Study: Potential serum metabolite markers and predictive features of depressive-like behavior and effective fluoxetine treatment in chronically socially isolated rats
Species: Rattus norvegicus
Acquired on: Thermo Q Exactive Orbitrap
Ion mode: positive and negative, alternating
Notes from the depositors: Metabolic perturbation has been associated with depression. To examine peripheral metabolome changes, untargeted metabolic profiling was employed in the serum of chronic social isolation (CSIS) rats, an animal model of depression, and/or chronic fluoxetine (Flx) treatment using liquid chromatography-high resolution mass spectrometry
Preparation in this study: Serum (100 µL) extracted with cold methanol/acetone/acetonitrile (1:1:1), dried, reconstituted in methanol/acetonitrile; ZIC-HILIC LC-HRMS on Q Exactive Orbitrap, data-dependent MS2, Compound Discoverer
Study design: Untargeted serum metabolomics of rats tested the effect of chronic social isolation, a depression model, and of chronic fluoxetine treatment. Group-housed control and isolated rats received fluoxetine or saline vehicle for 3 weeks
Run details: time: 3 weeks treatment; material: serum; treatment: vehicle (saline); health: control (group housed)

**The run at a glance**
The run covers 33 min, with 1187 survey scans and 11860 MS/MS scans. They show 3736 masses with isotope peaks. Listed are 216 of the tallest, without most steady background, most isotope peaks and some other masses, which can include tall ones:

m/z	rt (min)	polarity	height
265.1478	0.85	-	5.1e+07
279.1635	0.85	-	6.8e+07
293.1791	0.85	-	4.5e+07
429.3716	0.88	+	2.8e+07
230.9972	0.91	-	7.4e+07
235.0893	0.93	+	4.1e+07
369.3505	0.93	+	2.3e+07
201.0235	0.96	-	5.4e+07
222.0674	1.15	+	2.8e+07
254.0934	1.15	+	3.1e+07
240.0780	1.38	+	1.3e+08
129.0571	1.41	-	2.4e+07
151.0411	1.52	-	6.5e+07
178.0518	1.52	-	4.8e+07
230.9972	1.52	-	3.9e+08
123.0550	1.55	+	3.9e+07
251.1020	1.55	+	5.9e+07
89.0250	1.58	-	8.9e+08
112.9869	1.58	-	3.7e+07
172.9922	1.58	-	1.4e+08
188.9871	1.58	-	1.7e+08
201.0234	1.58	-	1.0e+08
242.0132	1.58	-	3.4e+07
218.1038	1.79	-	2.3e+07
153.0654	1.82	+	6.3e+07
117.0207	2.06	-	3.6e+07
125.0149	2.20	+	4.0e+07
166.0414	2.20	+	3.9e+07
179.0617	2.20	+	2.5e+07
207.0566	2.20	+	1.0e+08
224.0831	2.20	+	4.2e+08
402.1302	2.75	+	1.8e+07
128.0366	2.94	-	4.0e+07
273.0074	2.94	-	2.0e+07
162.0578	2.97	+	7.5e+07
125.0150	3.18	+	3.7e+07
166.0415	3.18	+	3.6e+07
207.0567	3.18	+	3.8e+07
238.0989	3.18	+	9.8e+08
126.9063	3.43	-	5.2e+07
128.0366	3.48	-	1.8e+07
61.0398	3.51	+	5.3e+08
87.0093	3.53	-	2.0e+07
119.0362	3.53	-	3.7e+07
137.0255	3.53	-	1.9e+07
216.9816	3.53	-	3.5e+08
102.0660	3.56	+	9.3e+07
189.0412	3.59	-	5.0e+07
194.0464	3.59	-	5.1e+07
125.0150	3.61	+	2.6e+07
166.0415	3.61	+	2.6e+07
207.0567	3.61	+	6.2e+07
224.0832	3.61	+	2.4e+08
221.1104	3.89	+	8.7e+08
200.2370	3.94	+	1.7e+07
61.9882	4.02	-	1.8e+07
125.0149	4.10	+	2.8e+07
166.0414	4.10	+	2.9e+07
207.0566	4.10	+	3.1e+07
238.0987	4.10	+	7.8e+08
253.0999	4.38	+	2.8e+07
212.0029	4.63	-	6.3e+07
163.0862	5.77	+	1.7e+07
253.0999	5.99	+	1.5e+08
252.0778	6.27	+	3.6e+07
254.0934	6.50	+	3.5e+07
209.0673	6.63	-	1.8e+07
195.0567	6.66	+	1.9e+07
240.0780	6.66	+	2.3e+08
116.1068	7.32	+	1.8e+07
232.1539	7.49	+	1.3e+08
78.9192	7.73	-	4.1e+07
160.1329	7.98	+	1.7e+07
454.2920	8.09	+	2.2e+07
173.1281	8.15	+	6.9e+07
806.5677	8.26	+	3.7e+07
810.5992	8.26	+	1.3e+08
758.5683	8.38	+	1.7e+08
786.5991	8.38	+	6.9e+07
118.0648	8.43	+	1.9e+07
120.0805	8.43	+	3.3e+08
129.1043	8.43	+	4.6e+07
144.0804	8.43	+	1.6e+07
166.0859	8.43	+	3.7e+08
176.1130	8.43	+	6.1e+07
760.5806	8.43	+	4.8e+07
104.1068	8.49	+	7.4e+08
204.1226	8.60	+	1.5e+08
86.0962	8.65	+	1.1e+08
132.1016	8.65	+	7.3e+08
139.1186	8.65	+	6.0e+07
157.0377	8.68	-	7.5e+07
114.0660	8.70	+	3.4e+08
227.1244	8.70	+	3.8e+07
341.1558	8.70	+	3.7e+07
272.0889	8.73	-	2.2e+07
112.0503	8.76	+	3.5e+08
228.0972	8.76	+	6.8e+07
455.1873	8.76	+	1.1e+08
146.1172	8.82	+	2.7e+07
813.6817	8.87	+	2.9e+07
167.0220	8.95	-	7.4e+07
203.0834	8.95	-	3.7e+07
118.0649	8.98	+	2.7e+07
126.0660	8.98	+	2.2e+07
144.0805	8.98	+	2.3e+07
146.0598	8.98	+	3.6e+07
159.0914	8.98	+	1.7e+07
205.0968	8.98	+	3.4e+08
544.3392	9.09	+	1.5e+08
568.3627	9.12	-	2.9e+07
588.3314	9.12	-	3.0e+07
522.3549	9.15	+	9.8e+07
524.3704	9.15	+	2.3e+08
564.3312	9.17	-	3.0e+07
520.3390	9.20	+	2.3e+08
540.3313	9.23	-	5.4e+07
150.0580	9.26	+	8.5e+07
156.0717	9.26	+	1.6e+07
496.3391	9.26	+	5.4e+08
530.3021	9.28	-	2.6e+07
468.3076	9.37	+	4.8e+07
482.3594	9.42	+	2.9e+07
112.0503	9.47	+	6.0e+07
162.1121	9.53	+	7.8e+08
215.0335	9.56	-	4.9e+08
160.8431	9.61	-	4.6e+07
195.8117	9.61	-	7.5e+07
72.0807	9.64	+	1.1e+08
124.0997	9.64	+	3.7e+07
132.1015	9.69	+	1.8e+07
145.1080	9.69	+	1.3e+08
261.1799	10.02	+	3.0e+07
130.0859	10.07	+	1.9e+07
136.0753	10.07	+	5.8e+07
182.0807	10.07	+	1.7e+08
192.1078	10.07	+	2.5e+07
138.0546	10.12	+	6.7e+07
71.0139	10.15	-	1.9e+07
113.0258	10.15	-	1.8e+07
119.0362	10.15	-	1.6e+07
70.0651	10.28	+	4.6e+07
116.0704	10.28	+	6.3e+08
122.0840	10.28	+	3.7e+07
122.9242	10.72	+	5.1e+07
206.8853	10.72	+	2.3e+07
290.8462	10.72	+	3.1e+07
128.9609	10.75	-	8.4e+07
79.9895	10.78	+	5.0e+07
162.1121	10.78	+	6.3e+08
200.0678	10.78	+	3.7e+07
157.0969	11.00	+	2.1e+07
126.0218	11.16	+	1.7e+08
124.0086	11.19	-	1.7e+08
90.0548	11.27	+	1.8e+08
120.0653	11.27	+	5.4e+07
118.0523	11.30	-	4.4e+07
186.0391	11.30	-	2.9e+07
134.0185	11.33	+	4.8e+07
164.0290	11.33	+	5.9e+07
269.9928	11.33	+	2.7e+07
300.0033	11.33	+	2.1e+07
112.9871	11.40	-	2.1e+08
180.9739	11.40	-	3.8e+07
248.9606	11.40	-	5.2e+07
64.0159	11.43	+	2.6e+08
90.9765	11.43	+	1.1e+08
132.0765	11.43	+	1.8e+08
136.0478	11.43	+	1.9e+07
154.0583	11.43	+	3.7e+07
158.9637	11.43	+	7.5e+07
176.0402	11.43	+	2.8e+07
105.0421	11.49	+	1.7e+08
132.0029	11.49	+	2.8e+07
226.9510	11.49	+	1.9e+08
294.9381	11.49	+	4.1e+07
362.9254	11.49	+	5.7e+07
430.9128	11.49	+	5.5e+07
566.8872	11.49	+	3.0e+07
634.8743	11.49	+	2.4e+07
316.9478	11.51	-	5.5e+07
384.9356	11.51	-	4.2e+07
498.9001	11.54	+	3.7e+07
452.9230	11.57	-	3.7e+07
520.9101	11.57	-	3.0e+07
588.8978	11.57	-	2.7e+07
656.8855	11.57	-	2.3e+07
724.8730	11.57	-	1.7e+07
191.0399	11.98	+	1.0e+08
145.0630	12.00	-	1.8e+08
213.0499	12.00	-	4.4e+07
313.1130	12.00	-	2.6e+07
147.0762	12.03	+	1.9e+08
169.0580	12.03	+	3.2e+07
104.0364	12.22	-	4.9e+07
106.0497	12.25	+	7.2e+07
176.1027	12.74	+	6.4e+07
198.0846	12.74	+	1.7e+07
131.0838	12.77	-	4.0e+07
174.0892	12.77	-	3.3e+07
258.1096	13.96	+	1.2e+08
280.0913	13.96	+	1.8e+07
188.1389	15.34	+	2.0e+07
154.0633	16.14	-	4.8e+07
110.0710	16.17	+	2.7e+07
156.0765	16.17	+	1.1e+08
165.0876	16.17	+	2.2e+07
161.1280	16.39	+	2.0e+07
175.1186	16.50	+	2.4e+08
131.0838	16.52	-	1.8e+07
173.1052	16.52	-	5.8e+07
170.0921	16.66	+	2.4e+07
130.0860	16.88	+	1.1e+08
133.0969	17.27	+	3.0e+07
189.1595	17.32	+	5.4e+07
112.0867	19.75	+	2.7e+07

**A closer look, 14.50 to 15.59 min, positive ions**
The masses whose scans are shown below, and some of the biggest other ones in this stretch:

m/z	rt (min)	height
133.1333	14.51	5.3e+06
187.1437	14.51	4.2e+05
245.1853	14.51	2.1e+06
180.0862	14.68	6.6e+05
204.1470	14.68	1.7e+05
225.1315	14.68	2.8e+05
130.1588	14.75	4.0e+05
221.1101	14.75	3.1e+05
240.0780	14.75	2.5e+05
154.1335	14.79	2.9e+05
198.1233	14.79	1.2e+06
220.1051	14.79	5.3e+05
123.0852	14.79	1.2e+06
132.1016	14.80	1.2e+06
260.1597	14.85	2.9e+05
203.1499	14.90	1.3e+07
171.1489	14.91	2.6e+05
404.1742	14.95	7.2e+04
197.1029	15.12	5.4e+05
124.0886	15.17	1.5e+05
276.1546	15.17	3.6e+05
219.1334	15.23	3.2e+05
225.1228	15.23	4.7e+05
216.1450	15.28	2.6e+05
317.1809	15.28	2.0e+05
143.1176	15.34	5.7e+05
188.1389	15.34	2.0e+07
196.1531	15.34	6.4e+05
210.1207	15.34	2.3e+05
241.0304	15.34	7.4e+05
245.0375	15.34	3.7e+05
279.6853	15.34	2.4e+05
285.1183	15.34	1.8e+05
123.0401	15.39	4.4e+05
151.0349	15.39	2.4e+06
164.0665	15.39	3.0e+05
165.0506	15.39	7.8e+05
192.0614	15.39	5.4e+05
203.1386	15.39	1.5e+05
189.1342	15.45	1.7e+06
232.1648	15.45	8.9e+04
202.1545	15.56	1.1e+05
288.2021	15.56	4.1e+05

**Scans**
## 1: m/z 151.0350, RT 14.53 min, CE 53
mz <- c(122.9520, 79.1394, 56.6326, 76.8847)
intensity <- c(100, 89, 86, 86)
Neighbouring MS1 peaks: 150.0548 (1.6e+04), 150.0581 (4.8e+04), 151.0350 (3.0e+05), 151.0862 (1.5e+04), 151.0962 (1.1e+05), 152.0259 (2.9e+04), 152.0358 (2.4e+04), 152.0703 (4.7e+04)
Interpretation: Reads as magnesium adduct ion (MgC5H7N2O2+). This scan alone may not settle the call.

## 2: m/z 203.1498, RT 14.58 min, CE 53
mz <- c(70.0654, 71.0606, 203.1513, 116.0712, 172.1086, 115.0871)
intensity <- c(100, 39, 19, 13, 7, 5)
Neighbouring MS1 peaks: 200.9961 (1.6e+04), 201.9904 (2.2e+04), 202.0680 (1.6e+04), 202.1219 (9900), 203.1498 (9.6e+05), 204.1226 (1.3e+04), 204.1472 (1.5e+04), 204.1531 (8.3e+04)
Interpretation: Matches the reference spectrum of Symmetric dimethylarginine. Formula C8H18N4O2, ion [M+H]+, structure CN=C(NC)NCCCC(N)C(=O)O. Ambiguous: N,N-dimethylarginine (CN(C)C(=N)NCCCC(N)C(=O)O) fits too.
Annotated peaks: 203.1513 precursor; 172.1086 C7H14N3O2+ loss of CH5N; 116.0712 C5H10NO2+ loss of C3H9N3; 115.0871 C5H11N2O+ loss of C3H8N2O; 71.0606 C3H7N2+ loss of C5H12N2O2; 70.0654 C4H8N+ loss of C4H11N3O2

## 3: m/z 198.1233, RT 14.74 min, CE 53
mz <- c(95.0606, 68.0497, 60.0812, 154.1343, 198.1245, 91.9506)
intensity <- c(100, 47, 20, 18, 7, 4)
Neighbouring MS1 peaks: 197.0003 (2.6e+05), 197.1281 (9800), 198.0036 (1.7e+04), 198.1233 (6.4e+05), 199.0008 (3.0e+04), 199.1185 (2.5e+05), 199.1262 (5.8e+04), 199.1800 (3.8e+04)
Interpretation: Tentatively Hercynine, C[N+](C)(C)C(Cc1cnc[nH]1)C(=O)[O-] (C9H15N3O2, [M+H]+). Likely class: Carboxylic acids and derivatives.
Candidates for C9H15N3O2 [M+H]+, with the chance of each: Hercynine, C[N+](C)(C)C(Cc1cnc[nH]1)C(=O)[O-] (70%); other (30%)
Annotated peaks: 198.1245 precursor; 154.1343 C8H16N3+ loss of CO2; 95.0606 C5H7N2+ loss of C4H9NO2; 68.0497 C4H6N+ loss of C5H10N2O2; 60.0812 C3H10N+ loss of C6H6N2O2

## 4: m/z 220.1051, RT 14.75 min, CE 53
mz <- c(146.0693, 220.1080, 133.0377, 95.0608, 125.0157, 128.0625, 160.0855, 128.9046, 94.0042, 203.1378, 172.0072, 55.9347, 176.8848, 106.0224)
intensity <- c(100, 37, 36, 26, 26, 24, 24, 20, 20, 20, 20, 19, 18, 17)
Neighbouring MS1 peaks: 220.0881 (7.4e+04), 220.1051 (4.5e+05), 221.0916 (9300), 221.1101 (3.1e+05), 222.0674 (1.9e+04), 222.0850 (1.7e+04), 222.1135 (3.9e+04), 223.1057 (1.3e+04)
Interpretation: Comes out with scan 3, and together they fit one molecule, C9H15N3O2, as [M+H]+ there and [M+Na]+ here. Going by this scan only: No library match. Formula: undetermined. Precursor loses C2H4O2 to 160.0855.

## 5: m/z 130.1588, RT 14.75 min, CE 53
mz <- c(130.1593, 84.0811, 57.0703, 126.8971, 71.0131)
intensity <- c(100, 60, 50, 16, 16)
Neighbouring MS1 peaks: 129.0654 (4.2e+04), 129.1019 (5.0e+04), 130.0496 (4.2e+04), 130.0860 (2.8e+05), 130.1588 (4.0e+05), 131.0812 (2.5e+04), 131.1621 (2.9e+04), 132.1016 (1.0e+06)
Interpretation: The ion is C8H20N+.

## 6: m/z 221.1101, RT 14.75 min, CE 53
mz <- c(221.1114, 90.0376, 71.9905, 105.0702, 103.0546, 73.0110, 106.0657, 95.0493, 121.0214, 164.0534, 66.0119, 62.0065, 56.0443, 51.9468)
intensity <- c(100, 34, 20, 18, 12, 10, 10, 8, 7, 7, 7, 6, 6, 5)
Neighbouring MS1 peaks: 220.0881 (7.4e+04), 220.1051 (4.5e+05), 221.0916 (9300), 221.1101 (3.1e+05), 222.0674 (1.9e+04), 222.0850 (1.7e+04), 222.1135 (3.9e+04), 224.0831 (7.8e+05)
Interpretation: Tentatively Xylazine, Cc1cccc(C)c1NC1=NCCCS1 (C12H16N2S, [M+H]+).
Candidates for C12H16N2S [M+H]+, with the chance of each: Xylazine, Cc1cccc(C)c1NC1=NCCCS1 (50%); other (50%)
Annotated peaks: 221.1114 precursor; 164.0534 C9H10NS+ loss of C3H7N; 106.0657 C7H8N+ loss of C5H9NS; 105.0702 C8H9+ loss of C4H8N2S; 103.0546 C8H7+ loss of C4H10N2S; 90.0376 C3H8NS+ loss of C9H9N; 73.0110 C3H5S+ loss of C9H12N2; 71.9905 C2H2NS+ loss of C10H15N; 62.0065 CH4NS+ loss of C11H13N

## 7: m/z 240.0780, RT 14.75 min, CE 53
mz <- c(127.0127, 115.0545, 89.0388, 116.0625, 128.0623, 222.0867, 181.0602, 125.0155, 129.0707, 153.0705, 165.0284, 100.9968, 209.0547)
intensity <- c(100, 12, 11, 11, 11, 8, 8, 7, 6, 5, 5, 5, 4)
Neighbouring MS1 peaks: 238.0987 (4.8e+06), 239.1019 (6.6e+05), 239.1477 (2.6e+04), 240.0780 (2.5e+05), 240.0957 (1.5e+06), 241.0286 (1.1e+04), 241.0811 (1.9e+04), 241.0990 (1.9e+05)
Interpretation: Tentative composition C12H15ClNO2+. The call may need more than this one scan. Much of the strong signal is not assigned to this ion. The spectrum may be mixed.

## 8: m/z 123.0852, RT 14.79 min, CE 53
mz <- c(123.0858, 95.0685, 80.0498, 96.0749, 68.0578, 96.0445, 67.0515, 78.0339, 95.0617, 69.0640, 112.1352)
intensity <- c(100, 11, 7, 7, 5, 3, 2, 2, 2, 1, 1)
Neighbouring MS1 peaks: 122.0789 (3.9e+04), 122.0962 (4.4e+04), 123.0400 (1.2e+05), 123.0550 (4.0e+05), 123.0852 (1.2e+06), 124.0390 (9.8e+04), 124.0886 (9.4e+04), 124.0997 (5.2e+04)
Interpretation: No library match. Formula: undetermined. Precursor loses HCN to 96.0749.

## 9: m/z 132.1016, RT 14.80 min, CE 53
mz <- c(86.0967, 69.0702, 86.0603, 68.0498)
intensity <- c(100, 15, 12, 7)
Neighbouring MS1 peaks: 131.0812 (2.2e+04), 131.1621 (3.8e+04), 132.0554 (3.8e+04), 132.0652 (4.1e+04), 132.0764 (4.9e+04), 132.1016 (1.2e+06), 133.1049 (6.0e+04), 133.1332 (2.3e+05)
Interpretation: C6H14NO2+; most likely C6H13NO2 as [M+H]+. No structure assigned.
Candidates for C6H13NO2 [M+H]+, with the chance of each: Leucine, CC(C)CC(N)C(=O)O (27%); other (73%)
Annotated peaks: 86.0967 C5H12N+ loss of CH2O2; 86.0603 C4H8NO+ loss of C2H6O; 69.0702 C5H9+ loss of CH5NO2; 68.0498 C4H6N+

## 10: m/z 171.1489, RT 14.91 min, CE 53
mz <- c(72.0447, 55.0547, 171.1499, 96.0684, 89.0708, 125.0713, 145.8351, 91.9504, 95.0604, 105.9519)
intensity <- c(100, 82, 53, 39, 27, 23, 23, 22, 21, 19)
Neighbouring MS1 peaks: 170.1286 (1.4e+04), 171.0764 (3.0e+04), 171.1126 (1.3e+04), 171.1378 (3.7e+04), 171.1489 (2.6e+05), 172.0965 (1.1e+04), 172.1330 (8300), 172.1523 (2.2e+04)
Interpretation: C9H19N2O+; most likely C9H18N2O as [M+H]+. No structure assigned.
Candidates for C9H18N2O [M+H]+, with the chance of each: 3-Cyclohexyl-1,1-dimethylurea, CN(C)C(=O)NC1CCCCC1 (31%); N,N,4,4,6-pentamethyl-5,6-dihydro-1,3-oxazin-2-amine, CC1CC(C)(C)N=C(N(C)C)O1 (5%); other (64%)
Annotated peaks: 171.1499 precursor; 89.0708 C3H9N2O+ loss of C6H10; 72.0447 C3H6NO+ loss of C6H13N; 55.0547 C4H7+ loss of C5H12N2O

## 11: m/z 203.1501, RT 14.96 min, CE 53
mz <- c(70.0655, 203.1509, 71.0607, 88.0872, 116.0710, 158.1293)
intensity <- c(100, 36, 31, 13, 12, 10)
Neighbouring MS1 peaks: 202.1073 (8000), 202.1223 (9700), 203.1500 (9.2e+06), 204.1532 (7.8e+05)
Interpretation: C8H18N4O2, seen as [M+H]+; assigned to Symmetric dimethylarginine, CN=C(NC)NCCCC(N)C(=O)O. Likely class: Carboxylic acids and derivatives.
Candidates for C8H18N4O2 [M+H]+, with the chance of each: Symmetric dimethylarginine, CN=C(NC)NCCCC(N)C(=O)O (92%); other (8%)
Annotated peaks: 203.1509 precursor; 158.1293 C7H16N3O+ loss of CH3NO; 116.0710 C5H10NO2+ from *CCCC(N)C(=O)O; 88.0872 C3H10N3+ loss of C5H9NO2; 71.0607 C3H7N2+ loss of C5H12N2O2; 70.0655 C4H8N+ loss of C4H11N3O2

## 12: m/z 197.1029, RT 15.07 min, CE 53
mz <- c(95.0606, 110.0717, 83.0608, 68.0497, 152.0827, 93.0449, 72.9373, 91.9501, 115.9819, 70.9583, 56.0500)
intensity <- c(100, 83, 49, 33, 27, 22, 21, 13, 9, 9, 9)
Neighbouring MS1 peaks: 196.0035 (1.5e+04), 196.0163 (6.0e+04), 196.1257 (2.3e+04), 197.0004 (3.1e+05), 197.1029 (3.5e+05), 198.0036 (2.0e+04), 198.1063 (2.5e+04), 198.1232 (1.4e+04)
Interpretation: C8H13N4O2+; most likely C8H12N4O2 as [M+H]+. No structure assigned. Likely class: Carboxylic acids and derivatives.
Candidates for C8H12N4O2 [M+H]+, with the chance of each: 2-acetamido-3-(1H-imidazol-5-yl)propanamide, CC(=O)NC(Cc1cnc[nH]1)C(N)=O (43%); N-acetyl-2-amino-3-(1H-imidazol-5-yl)propanamide, CC(=O)NC(=O)C(N)Cc1cnc[nH]1 (32%); other (25%)
Annotated peaks: 152.0827 C7H10N3O+ loss of CH3NO; 110.0717 C5H8N3+ loss of C3H5NO2; 95.0606 C5H7N2+ loss of C3H6N2O2; 93.0449 C5H5N2+ loss of C3H8N2O2; 83.0608 C4H7N2+ loss of C4H6N2O2; 68.0497 C4H6N+ loss of C4H7N3O2; 56.0500 C3H6N+ loss of C5H7N3O2

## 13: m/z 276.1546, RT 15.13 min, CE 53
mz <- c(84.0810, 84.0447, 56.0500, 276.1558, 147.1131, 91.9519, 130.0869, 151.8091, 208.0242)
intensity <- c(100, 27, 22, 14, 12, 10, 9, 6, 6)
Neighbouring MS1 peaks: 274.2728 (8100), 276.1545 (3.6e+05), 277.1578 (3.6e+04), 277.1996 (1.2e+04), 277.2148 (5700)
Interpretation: C11H22N3O5+; most likely C11H21N3O5 as [M+H]+. No structure assigned.
Candidates for C11H21N3O5 [M+H]+, with the chance of each: gamma-Glutamyllysine, NCCCCC(NC(=O)CCC(N)C(=O)O)C(=O)O (18%); lysylglutamic acid, NCCCCC(N)C(=O)NC(CCC(=O)O)C(=O)O (10%); H-Glu-Lys-OH, NCCCCC(NC(=O)C(N)CCC(=O)O)C(=O)O (4%); NC(CCCCNC(=O)CCC(N)C(=O)O)C(=O)O (4%); other (64%)
Annotated peaks: 276.1558 precursor; 147.1131 C6H15N2O2+ loss of C5H7NO3; 130.0869 C6H12NO2+ loss of C5H10N2O3; 84.0810 C5H10N+ loss of C6H12N2O5; 84.0447 C4H6NO+ loss of C7H16N2O4; 56.0500 C3H6N+

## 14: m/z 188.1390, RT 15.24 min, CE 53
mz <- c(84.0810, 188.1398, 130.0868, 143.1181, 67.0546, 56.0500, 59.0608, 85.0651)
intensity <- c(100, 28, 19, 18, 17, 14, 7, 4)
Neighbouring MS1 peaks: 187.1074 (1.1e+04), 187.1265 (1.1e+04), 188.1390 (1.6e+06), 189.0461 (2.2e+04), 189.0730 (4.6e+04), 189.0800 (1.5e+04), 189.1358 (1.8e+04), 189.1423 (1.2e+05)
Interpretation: [M+H]+, C8H17N3O2, NC(CCCCN=C(C)N)C(=O)O, NIL [level 2] Stereochemistry is not determined.
Annotated peaks: 188.1398 precursor; 143.1181 C7H15N2O+ loss of CH3NO; 130.0868 C6H12NO2+ from *CCCCC(N)C(=O)O; 85.0651 C5H9O+ loss of C3H9N3O; 84.0810 C5H10N+ loss of C3H8N2O2; 67.0546 C5H7+ loss of C3H11N3O2; 59.0608 C2H7N2+ loss of C6H11NO2; 56.0500 C3H6N+ loss of C5H12N2O2

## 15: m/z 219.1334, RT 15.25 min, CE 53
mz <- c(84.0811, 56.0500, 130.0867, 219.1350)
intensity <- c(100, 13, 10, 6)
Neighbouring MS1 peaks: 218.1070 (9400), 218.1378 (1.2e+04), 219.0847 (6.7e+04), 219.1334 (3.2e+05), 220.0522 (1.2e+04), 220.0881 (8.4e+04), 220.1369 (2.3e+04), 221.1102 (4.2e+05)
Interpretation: C9H19N2O4+; most likely C9H18N2O4 as [M+H]+. No structure assigned.
Annotated peaks: 219.1350 precursor; 130.0867 C6H12NO2+ loss of C3H7NO2; 84.0811 C5H10N+ loss of C4H9NO4; 56.0500 C3H6N+ loss of C6H13NO4

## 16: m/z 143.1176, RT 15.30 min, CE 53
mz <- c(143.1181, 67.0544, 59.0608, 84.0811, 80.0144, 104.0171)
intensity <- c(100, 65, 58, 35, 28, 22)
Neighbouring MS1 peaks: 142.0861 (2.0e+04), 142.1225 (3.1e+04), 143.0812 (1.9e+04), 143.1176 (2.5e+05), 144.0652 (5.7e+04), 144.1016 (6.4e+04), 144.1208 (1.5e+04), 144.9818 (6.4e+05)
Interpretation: Elutes with scan 14, whose fragments include this mass, so it may be a piece broken off in the ion source. Going by this scan only: The ion is C7H15N2O+.
Annotated peaks: 143.1181 precursor; 84.0811 C5H10N+ loss of C2H5NO; 67.0544 C5H7+ loss of C2H8N2O; 59.0608 C2H7N2+ loss of C5H8O

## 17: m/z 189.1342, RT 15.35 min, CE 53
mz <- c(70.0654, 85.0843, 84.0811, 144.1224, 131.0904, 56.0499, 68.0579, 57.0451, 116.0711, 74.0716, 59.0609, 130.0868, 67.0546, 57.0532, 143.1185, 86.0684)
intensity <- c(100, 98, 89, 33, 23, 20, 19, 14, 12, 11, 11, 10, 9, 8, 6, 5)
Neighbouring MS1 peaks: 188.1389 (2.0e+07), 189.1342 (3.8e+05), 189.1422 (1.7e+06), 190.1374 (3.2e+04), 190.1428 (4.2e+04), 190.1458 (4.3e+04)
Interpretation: The ion is C7H17N4O2+.
Annotated peaks: 130.0868 C6H12NO2+ loss of CH5N3; 116.0711 C5H10NO2+ loss of C2H7N3; 84.0811 C5H10N+ loss of C2H7N3O2; 70.0654 C4H8N+ loss of C3H9N3O2; 67.0546 C5H7+ loss of C2H10N4O2; 59.0609 C2H7N2+ loss of C5H10N2O2; 57.0451 C2H5N2+ loss of C5H12N2O2; 56.0499 C3H6N+ loss of C4H11N3O2

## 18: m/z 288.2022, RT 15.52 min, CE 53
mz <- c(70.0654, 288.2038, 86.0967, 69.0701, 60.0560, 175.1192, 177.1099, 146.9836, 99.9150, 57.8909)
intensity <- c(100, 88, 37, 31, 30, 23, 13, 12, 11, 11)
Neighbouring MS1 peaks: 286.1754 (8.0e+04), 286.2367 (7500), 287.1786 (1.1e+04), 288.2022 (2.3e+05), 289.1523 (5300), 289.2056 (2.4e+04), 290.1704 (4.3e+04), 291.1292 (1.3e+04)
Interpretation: C12H26N5O3+; most likely C12H25N5O3 as [M+H]+. No structure assigned.
Annotated peaks: 288.2038 precursor; 175.1192 C6H15N4O2+ loss of C6H11NO; 86.0967 C5H12N+; 70.0654 C4H8N+; 69.0701 C5H9+

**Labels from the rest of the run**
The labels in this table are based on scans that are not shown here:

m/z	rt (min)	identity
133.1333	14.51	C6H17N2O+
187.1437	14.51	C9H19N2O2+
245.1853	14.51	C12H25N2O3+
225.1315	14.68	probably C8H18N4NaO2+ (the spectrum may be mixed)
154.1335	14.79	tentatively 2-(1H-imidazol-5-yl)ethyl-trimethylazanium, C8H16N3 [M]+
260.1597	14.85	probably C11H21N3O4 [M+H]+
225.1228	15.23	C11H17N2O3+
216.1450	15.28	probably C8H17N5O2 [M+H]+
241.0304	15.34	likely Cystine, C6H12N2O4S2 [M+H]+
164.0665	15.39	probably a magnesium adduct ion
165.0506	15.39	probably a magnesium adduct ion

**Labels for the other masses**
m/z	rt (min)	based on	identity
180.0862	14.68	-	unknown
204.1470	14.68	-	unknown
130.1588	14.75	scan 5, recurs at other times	probably C8H20N+ (perhaps background, or a peak's tail)
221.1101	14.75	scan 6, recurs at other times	tentatively Xylazine, C12H16N2S [M+H]+ (perhaps background, or a peak's tail)
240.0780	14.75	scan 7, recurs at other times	tentatively C12H15ClNO2+ (the spectrum may be mixed) (perhaps background, or a peak's tail)
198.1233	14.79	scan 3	tentatively Hercynine, C9H15N3O2 [M+H]+
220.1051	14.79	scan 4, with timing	probably [M+Na]+ of the molecule that gives 198.1233 (tentatively Hercynine)
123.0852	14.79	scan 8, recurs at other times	unknown (perhaps background, or a peak's tail)
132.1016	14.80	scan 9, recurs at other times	probably C6H13NO2 [M+H]+ (perhaps background, or a peak's tail)
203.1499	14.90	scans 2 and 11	putatively Symmetric dimethylarginine or an isomer, C8H18N4O2 [M+H]+
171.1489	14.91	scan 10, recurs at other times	probably C9H18N2O [M+H]+ (perhaps background, or a peak's tail)
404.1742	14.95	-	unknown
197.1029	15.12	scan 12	probably C8H12N4O2 [M+H]+
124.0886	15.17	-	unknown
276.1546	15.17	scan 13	probably C11H21N3O5 [M+H]+
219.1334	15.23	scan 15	probably C9H18N2O4 [M+H]+
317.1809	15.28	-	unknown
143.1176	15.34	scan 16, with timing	C7H15N2O+, probably an in-source fragment of the molecule that gives 188.1389 (putatively NIL)
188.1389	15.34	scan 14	putatively NIL, C8H17N3O2 [M+H]+
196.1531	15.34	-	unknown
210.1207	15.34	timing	probably [M+Na]+ of the molecule that gives 188.1389 (putatively NIL)
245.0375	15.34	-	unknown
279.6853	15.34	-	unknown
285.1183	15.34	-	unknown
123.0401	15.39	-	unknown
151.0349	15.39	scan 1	probably a magnesium adduct ion
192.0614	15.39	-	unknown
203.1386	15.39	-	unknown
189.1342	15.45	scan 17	C7H17N4O2+
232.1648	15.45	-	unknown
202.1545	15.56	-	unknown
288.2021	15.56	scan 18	probably C12H25N5O3 [M+H]+

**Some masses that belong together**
- At 14.79 min, 2 masses probably come from one molecule, tentatively Hercynine (C9H15N3O2): 198.1233 [M+H]+ and 220.1051 [M+Na]+.
- At 15.34 min, 3 masses probably come from one molecule, putatively NIL (C8H17N3O2): 188.1389 [M+H]+, 210.1207 [M+Na]+ and 143.1176 fragment.